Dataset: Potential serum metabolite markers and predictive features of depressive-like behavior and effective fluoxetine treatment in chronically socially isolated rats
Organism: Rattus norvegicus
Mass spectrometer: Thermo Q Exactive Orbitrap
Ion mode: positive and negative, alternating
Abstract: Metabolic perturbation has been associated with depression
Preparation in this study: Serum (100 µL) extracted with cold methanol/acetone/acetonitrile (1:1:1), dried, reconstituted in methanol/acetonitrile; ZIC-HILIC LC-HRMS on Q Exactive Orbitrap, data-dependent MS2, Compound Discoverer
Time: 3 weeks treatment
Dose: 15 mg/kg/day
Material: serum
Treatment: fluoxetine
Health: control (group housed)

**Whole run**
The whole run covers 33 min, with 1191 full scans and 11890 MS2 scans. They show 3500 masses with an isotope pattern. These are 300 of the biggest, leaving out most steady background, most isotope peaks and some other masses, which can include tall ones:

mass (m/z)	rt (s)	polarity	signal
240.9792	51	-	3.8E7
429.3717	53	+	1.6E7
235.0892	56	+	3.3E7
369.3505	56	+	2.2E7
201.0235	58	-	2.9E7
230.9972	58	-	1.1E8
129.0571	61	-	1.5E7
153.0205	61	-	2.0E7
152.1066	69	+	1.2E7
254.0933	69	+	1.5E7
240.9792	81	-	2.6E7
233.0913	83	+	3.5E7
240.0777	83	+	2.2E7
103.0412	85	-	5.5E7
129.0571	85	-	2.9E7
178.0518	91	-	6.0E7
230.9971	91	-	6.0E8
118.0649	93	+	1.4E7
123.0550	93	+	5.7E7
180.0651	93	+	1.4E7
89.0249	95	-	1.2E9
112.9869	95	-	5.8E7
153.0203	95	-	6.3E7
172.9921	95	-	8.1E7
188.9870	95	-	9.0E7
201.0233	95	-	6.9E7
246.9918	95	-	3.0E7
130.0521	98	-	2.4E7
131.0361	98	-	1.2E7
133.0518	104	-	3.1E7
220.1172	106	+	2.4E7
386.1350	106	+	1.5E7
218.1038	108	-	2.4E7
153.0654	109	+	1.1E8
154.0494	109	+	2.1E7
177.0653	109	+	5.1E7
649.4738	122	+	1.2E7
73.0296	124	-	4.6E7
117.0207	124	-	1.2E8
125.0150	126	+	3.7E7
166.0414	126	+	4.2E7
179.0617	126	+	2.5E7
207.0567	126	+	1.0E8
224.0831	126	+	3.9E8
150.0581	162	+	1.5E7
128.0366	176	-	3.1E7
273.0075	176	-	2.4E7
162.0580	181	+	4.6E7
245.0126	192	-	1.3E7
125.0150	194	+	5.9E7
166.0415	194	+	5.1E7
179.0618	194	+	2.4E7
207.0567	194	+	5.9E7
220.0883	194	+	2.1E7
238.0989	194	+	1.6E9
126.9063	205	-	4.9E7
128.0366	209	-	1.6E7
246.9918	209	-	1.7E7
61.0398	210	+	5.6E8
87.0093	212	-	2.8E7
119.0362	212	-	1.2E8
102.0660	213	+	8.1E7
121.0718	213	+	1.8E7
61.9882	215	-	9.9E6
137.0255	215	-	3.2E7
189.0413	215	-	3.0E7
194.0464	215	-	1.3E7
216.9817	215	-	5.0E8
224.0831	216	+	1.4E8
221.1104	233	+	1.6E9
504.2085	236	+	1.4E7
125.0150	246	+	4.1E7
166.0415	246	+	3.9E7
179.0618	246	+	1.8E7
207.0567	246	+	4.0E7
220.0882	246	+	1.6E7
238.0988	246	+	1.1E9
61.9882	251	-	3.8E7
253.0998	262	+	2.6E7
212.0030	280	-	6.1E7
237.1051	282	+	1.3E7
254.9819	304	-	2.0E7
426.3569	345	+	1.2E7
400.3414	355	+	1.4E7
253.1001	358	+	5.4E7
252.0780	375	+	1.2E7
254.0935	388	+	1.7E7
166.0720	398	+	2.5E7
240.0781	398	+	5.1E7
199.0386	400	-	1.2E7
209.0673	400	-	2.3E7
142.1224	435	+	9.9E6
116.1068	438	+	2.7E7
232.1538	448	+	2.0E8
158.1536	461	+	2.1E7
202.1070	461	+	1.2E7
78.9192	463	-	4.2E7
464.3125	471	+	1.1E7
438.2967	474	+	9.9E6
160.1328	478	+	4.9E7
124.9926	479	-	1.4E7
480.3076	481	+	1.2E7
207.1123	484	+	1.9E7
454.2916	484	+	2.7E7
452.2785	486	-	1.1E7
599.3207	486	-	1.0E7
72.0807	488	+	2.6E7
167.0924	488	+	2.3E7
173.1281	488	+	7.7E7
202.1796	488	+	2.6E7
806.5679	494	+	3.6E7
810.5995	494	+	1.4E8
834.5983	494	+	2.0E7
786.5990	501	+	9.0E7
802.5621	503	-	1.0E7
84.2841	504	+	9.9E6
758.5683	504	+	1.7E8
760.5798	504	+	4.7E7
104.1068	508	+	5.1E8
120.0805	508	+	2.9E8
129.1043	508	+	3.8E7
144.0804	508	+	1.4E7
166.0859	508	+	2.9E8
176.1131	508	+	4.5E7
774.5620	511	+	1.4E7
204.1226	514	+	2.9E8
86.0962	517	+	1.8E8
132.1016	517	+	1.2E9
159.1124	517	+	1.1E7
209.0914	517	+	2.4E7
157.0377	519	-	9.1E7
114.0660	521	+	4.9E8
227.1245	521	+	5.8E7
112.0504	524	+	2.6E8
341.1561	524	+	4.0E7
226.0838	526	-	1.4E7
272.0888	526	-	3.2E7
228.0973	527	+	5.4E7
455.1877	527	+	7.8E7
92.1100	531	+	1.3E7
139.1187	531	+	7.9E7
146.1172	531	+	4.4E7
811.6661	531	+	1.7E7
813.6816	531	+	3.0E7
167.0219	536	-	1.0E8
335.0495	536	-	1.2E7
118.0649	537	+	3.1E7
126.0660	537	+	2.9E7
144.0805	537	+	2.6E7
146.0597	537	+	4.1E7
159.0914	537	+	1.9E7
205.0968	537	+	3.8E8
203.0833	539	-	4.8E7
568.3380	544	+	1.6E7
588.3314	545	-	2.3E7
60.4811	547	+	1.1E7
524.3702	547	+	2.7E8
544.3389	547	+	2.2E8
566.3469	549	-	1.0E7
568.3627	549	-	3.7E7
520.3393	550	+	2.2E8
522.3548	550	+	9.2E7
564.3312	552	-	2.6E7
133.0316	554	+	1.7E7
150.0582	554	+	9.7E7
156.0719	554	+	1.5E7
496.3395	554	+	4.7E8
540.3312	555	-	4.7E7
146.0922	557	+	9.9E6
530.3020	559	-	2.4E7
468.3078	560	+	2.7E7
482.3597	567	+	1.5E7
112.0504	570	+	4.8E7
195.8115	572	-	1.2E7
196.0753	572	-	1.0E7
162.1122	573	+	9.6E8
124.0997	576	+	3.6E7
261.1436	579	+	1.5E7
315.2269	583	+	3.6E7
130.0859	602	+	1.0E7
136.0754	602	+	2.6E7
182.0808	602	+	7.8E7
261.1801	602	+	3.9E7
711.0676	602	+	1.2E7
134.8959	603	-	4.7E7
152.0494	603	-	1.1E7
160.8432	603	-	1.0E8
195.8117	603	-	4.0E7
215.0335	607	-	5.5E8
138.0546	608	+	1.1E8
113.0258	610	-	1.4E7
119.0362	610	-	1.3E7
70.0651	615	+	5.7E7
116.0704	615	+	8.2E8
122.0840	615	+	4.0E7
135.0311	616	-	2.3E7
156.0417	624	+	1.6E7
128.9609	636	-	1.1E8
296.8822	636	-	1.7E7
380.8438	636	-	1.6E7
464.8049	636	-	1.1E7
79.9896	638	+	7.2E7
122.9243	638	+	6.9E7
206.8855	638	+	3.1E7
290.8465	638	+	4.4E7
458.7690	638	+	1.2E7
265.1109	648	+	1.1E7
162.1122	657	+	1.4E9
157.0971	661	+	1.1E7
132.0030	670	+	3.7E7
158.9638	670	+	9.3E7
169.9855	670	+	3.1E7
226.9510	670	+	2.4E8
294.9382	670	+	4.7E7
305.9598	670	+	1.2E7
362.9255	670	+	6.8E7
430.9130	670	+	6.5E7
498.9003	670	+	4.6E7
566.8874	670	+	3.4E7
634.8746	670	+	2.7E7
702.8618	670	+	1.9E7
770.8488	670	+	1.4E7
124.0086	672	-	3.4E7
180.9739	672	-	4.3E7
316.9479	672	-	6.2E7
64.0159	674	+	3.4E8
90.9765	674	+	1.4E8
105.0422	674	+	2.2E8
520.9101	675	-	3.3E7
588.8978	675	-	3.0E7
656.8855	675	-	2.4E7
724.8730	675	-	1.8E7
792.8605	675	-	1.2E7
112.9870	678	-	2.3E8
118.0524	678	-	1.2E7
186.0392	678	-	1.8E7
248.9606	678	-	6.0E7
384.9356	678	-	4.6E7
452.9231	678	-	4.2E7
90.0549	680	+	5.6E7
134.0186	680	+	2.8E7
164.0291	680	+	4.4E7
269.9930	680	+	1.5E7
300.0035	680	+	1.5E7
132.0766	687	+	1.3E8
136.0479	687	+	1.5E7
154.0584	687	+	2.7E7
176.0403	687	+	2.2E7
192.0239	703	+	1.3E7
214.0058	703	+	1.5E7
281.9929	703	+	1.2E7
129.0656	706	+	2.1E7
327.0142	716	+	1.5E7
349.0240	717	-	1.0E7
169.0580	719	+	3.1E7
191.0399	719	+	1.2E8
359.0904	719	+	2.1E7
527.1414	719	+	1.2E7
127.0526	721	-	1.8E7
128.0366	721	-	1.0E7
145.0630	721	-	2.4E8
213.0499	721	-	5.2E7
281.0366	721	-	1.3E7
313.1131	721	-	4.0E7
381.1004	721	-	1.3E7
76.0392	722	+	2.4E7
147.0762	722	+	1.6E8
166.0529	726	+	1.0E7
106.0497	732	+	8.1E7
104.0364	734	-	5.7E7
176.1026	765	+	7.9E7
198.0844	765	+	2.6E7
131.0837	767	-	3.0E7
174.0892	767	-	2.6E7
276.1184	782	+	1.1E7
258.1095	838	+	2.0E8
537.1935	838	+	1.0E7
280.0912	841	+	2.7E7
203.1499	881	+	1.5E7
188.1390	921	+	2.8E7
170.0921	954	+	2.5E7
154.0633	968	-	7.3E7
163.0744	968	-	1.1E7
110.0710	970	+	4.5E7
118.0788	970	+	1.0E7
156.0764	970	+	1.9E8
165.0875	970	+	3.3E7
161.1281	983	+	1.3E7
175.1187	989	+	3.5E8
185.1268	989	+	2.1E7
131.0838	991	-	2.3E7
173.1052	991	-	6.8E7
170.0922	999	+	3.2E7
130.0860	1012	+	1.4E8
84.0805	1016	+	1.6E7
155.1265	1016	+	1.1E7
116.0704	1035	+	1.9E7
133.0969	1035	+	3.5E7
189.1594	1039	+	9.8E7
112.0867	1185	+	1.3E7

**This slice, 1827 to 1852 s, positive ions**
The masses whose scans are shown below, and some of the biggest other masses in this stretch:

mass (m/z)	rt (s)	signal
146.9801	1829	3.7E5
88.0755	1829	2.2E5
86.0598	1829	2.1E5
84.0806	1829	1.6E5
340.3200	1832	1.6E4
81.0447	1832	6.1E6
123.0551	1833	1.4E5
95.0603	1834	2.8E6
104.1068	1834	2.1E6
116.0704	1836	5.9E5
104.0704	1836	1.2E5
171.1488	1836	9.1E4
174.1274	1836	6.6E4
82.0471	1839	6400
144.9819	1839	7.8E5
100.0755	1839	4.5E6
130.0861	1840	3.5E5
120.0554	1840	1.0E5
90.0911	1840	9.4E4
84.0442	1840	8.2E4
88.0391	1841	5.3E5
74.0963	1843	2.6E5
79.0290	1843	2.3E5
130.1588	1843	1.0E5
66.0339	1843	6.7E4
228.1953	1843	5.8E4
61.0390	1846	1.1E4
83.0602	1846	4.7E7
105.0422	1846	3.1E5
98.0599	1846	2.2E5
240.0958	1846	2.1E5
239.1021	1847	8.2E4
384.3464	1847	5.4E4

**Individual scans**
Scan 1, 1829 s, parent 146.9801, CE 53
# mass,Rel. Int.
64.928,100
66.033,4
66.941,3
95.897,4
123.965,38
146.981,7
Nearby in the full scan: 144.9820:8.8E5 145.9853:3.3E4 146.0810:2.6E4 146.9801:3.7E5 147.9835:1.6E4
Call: Likely inorganic or metal-containing ion. Confidence 0.65.

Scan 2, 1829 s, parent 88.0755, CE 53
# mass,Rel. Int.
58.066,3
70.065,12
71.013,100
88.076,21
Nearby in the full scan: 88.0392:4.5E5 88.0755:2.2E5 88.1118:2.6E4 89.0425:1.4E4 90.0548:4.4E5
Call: Composition C4H10NO+; not identified further. This scan alone may not settle the call. Much of the strong signal is not assigned to this ion. The spectrum may be mixed.

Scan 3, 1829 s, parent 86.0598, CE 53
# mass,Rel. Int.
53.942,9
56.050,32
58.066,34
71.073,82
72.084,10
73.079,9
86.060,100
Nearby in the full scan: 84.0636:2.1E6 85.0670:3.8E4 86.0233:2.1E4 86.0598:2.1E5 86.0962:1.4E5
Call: Ion C4H8NO+, likely [M+H]+ of C4H7NO; structure open.

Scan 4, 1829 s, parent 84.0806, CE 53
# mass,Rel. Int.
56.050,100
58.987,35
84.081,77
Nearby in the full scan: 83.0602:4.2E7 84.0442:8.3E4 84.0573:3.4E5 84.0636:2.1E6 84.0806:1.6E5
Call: Composition C5H10N+; not identified further. This scan alone may not settle the call. Confidence 0.98. The spectrum may be mixed.
Possible structures for C5H11NO [M+H-H2O]+ (probability): N-Butylformamide, CCCCNC=O: 0.16; Diethylformamide, CCN(C=O)CC: 0.03; other: 0.81
Fragment ions: 56.050: C3H6N+ loss of C2H4; 84.081: C5H10N+ precursor

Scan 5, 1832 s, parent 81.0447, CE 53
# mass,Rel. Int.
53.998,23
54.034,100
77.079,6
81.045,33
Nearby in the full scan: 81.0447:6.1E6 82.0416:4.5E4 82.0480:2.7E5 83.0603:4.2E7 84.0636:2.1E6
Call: Ion C4H5N2+, likely [M+H]+ of C4H4N2; structure open. Confidence 0.71.
Possible structures for C4H4N2 [M+H]+ (probability): Pyrimidine, c1cncnc1: 0.37; Pyrazine, c1cnccn1: 0.15; Pyridazine, c1ccnnc1: 0.05; other: 0.43
Fragment ions: 54.034: C3H4N+ loss of HCN; 81.045: C4H5N2+ precursor

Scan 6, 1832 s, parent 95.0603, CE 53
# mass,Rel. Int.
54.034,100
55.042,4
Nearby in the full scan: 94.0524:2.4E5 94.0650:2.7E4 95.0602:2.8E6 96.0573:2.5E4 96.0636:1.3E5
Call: Composition C5H7N2+; not identified further. Confidence 1.00.
Fragment ions: 54.034: C3H4N+ loss of C2H3N

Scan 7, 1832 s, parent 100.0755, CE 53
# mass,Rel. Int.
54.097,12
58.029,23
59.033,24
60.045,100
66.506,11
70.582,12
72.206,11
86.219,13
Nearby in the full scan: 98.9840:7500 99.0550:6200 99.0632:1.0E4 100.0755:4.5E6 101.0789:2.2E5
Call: Composition C5H10NO+; not identified further. Confidence 1.00.
Fragment ions: 58.029: C2H4NO+ loss of C3H6; 60.045: C2H6NO+ loss of C3H4

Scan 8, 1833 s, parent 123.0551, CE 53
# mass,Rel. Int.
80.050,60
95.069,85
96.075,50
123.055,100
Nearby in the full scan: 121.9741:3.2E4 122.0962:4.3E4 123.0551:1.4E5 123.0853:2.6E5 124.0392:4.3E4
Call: Best ion formula, uncertain: C6H7N2O+. The spectrum may be mixed.

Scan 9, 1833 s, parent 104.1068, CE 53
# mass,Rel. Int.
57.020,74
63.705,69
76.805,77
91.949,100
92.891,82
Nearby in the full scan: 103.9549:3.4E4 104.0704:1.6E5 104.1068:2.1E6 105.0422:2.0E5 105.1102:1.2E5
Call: Best ion formula, uncertain: C5H14NO+. Much of the strong signal is not assigned to this ion.

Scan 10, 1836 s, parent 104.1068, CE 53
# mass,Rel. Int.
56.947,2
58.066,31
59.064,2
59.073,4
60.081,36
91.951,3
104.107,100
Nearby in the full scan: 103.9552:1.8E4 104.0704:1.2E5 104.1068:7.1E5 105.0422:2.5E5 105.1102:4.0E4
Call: [M]+ of C5H14NO; a weak lead is Choline, C[N+](C)(C)CCO or something close to it. Confidence 0.61.
Possible structures for C5H14NO [M]+ (probability): Choline, C[N+](C)(C)CCO: 0.46; other: 0.54
Fragment ions: 58.066: C3H8N+ loss of C2H6O; 60.081: C3H10N+ loss of C2H4O; 104.107: C5H14NO+ precursor

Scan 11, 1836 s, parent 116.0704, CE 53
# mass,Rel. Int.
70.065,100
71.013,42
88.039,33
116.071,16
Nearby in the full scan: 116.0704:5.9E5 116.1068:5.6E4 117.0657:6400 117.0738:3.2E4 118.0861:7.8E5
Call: [M+H]+ of C5H9NO2; best candidate, uncertain: Proline, O=C(O)C1CCCN1. Confidence 0.59. Likely class: Carboxylic acids and derivatives.
Possible structures for C5H9NO2 [M+H]+ (probability): Proline, O=C(O)C1CCCN1: 0.59; other: 0.41
Fragment ions: 70.065: C4H8N+ loss of CH2O2; 71.013: C3H3O2+ loss of C2H7N; 88.039: C3H6NO2+ loss of C2H4; 116.071: C5H10NO2+ precursor

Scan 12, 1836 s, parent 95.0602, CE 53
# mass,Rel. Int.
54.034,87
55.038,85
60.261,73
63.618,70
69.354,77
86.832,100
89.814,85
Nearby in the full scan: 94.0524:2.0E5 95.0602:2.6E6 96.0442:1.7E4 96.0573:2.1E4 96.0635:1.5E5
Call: Composition C5H7N2+; not identified further. Much of the strong signal is not assigned to this ion.

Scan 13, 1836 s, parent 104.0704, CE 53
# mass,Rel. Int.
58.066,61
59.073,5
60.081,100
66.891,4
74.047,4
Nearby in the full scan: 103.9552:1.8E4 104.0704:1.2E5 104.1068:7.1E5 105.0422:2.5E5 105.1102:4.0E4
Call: Ion C4H10NO2+, likely [M+H]+ of C4H9NO2; structure open. Confidence 0.74. The spectrum may be mixed.
Fragment ions: 58.066: C3H8N+ loss of CH2O2; 60.081: C3H10N+ loss of CO2

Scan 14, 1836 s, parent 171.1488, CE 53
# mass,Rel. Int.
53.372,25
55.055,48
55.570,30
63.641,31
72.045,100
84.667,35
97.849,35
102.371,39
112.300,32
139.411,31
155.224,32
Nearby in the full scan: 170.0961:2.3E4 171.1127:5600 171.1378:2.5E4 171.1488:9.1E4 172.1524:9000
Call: Composition C9H19N2O+; not identified further. This scan alone may not settle the call. Much of the strong signal is not assigned to this ion.

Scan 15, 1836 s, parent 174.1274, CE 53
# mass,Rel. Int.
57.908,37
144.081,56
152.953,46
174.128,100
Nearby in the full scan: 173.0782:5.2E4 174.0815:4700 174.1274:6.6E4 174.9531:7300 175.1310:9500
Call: Composition C12H16N+; not identified further.

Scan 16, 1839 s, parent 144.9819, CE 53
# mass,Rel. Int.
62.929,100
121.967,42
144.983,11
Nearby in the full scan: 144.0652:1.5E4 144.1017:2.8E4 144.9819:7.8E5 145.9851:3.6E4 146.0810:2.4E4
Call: Likely inorganic or metal-containing ion. Confidence 0.80.

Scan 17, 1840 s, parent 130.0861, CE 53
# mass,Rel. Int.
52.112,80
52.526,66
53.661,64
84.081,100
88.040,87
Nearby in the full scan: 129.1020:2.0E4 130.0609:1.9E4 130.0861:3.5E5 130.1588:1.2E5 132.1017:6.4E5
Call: Composition C6H12NO2+; not identified further. This scan alone may not settle the call.

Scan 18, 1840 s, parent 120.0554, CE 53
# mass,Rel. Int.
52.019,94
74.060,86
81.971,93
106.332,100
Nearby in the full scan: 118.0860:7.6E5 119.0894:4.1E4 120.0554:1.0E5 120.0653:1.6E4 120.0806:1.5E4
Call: Best ion formula, uncertain: C6H6N3+. Much of the strong signal is not assigned to this ion.

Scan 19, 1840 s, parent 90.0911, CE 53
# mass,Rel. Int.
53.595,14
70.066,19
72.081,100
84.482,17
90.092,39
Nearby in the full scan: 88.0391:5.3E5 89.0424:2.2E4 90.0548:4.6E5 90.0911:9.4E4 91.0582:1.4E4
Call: [M+H]+ of C4H11NO; a weak lead is Dimethylethanolamine, CN(C)CCO or something close to it. Confidence 0.52. Likely class: Organonitrogen compounds. The spectrum may be mixed.
Possible structures for C4H11NO [M+H]+ (probability): Dimethylethanolamine, CN(C)CCO: 0.45; other: 0.55
Fragment ions: 72.081: C4H10N+ loss of H2O; 90.092: C4H12NO+ precursor

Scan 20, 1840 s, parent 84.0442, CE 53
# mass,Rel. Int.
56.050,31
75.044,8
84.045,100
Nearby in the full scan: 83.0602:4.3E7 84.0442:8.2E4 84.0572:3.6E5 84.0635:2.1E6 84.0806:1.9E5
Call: Ion C4H6NO+, likely [M+H]+ of C4H5NO; structure open. This scan alone may not settle the call. Confidence 0.79. The spectrum may be mixed.
Fragment ions: 56.050: C3H6N+ loss of CO; 84.045: C4H6NO+ precursor

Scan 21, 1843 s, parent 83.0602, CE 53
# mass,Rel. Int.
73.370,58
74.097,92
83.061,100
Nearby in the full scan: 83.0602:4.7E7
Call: Composition C4H7N2+; not identified further. This scan alone may not settle the call. Much of the strong signal is not assigned to this ion.

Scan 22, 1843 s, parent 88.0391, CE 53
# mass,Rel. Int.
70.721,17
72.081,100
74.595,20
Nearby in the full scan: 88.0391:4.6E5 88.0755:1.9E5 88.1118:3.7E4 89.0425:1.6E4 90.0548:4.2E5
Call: Best ion formula, uncertain: C3H6NO2+. This scan alone may not settle the call. Much of the strong signal is not assigned to this ion.

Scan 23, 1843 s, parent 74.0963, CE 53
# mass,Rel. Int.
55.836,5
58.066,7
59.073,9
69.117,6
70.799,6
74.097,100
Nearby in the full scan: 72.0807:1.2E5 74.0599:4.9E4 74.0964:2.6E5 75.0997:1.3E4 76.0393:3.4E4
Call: Composition C4H12N+; not identified further.

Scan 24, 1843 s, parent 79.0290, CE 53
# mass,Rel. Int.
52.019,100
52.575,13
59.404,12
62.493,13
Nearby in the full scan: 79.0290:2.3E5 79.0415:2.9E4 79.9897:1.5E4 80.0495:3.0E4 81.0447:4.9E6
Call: Ion C4H3N2+, likely [M+H]+ of C4H2N2; structure open. This scan alone may not settle the call. Confidence 0.78.
Fragment ions: 52.019: C3H2N+ loss of HCN

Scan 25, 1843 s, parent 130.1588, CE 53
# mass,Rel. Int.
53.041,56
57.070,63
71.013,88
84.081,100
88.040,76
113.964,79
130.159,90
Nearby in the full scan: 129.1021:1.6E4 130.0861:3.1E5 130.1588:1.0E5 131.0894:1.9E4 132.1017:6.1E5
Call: Best ion formula, uncertain: C8H20N+. This scan alone may not settle the call. Much of the strong signal is not assigned to this ion. The spectrum may be mixed.

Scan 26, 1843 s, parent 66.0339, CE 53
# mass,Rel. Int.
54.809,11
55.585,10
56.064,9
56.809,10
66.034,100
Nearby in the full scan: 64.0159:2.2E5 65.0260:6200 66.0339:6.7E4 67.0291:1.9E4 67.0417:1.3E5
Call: Best ion formula, uncertain: C4H4N+. This ion alone may not settle the call.

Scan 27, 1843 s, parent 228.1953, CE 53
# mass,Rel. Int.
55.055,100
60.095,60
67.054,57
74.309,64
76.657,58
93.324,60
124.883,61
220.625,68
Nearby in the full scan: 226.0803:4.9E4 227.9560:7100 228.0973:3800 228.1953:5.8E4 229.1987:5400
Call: Composition C13H26NO2+; not identified further. Much of the strong signal is not assigned to this ion.

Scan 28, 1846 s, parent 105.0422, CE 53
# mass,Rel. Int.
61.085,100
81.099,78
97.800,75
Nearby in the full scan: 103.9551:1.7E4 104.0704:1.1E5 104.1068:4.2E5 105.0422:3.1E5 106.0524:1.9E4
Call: Composition C4H6N2Na+; not identified further. This ion alone may not settle the call. Much of the strong signal is not assigned to this ion.

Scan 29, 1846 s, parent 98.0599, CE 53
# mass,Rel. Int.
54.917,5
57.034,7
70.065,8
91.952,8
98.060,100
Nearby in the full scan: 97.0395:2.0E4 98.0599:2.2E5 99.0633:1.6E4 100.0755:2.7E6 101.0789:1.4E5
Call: Composition C5H8NO+; not identified further. Confidence 0.96.
Fragment ions: 57.034: C3H5O+ loss of C2H3N; 70.065: C4H8N+ loss of CO; 98.060: C5H8NO+ precursor

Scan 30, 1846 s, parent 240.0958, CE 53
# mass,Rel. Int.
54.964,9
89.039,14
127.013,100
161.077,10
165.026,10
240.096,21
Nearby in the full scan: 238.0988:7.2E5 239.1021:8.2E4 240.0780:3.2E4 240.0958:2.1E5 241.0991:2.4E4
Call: Composition C13H17ClNO+; not identified further. The selected precursor is its M+2 isotope peak.

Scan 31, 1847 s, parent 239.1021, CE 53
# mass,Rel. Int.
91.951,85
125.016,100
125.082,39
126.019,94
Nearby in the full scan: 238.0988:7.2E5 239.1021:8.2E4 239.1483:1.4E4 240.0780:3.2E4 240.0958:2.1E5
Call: Composition C13H17ClNO+; not identified further. The selected precursor is its M+1 isotope peak.

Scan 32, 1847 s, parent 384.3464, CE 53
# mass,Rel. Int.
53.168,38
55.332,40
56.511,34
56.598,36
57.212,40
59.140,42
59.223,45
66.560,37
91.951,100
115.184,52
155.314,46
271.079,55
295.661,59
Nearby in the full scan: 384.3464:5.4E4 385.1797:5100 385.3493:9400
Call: Best ion formula, uncertain: C23H46NO3+. This ion alone may not settle the call. Much of the strong signal is not assigned to this ion.

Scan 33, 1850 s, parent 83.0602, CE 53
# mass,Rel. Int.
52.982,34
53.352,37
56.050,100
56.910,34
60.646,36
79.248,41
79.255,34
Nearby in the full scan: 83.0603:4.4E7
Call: Ion C4H7N2+, likely [M+H]+ of C4H6N2; structure open. Much of the strong signal is not assigned to this ion.

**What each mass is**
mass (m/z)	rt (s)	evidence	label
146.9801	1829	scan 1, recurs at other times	probably an inorganic or metal-containing ion (perhaps background, or a peak's tail)
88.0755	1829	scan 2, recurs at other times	probably C4H10NO+ (the spectrum may be mixed) (perhaps background, or a peak's tail)
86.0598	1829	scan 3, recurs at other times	probably C4H7NO [M+H]+ (perhaps background, or a peak's tail)
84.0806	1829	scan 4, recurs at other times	probably C5H10N+ (the spectrum may be mixed) (perhaps background, or a peak's tail)
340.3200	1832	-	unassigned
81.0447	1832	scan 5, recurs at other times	probably C4H4N2 [M+H]+ (perhaps background, or a peak's tail)
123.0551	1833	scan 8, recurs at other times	tentatively C6H7N2O+ (the spectrum may be mixed) (perhaps background, or a peak's tail)
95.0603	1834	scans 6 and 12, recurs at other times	C5H7N2+ (perhaps background, or a peak's tail)
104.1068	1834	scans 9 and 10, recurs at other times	tentatively Choline or an isomer, C5H14NO [M]+ (perhaps background, or a peak's tail)
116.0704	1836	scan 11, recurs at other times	tentatively Proline, C5H9NO2 [M+H]+ (perhaps background, or a peak's tail)
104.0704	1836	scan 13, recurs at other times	probably C4H9NO2 [M+H]+ (the spectrum may be mixed) (perhaps background, or a peak's tail)
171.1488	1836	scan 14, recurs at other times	probably C9H19N2O+ (the spectrum may be mixed) (perhaps background, or a peak's tail)
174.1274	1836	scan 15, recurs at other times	probably C12H16N+ (perhaps background, or a peak's tail)
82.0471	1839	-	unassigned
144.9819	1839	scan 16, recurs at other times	probably an inorganic or metal-containing ion (perhaps background, or a peak's tail)
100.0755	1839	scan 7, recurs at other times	C5H10NO+ (perhaps background, or a peak's tail)
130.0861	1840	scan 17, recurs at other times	probably C6H12NO2+ (perhaps background, or a peak's tail)
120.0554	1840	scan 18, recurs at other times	tentatively C6H6N3+ (the spectrum may be mixed) (perhaps background, or a peak's tail)
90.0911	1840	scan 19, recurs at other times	tentatively Dimethylethanolamine or an isomer, C4H11NO [M+H]+ (the spectrum may be mixed) (perhaps background, or a peak's tail)
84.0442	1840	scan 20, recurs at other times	probably C4H5NO [M+H]+ (the spectrum may be mixed) (perhaps background, or a peak's tail)
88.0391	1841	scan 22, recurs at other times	tentatively C3H6NO2+ (the spectrum may be mixed) (perhaps background, or a peak's tail)
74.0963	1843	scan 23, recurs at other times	probably C4H12N+ (perhaps background, or a peak's tail)
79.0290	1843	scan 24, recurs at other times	probably C4H2N2 [M+H]+ (perhaps background, or a peak's tail)
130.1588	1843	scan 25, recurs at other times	tentatively C8H20N+ (the spectrum may be mixed) (perhaps background, or a peak's tail)
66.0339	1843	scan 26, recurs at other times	tentatively C4H4N+ (perhaps background, or a peak's tail)
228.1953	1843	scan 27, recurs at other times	probably C13H26NO2+ (the spectrum may be mixed) (perhaps background, or a peak's tail)
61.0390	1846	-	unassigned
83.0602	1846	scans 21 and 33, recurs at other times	probably C4H6N2 [M+H]+ (the spectrum may be mixed) (perhaps background, or a peak's tail)
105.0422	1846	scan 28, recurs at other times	probably C4H6N2Na+ (the spectrum may be mixed) (perhaps background, or a peak's tail)
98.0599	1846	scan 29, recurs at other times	C5H8NO+ (perhaps background, or a peak's tail)
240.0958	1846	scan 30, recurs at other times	perhaps an isotope peak of C13H17ClNO+ (perhaps background, or a peak's tail)
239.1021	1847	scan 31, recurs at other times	perhaps an isotope peak of C13H17ClNO+ (perhaps background, or a peak's tail)
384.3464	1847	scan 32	tentatively C23H46NO3+ (the spectrum may be mixed)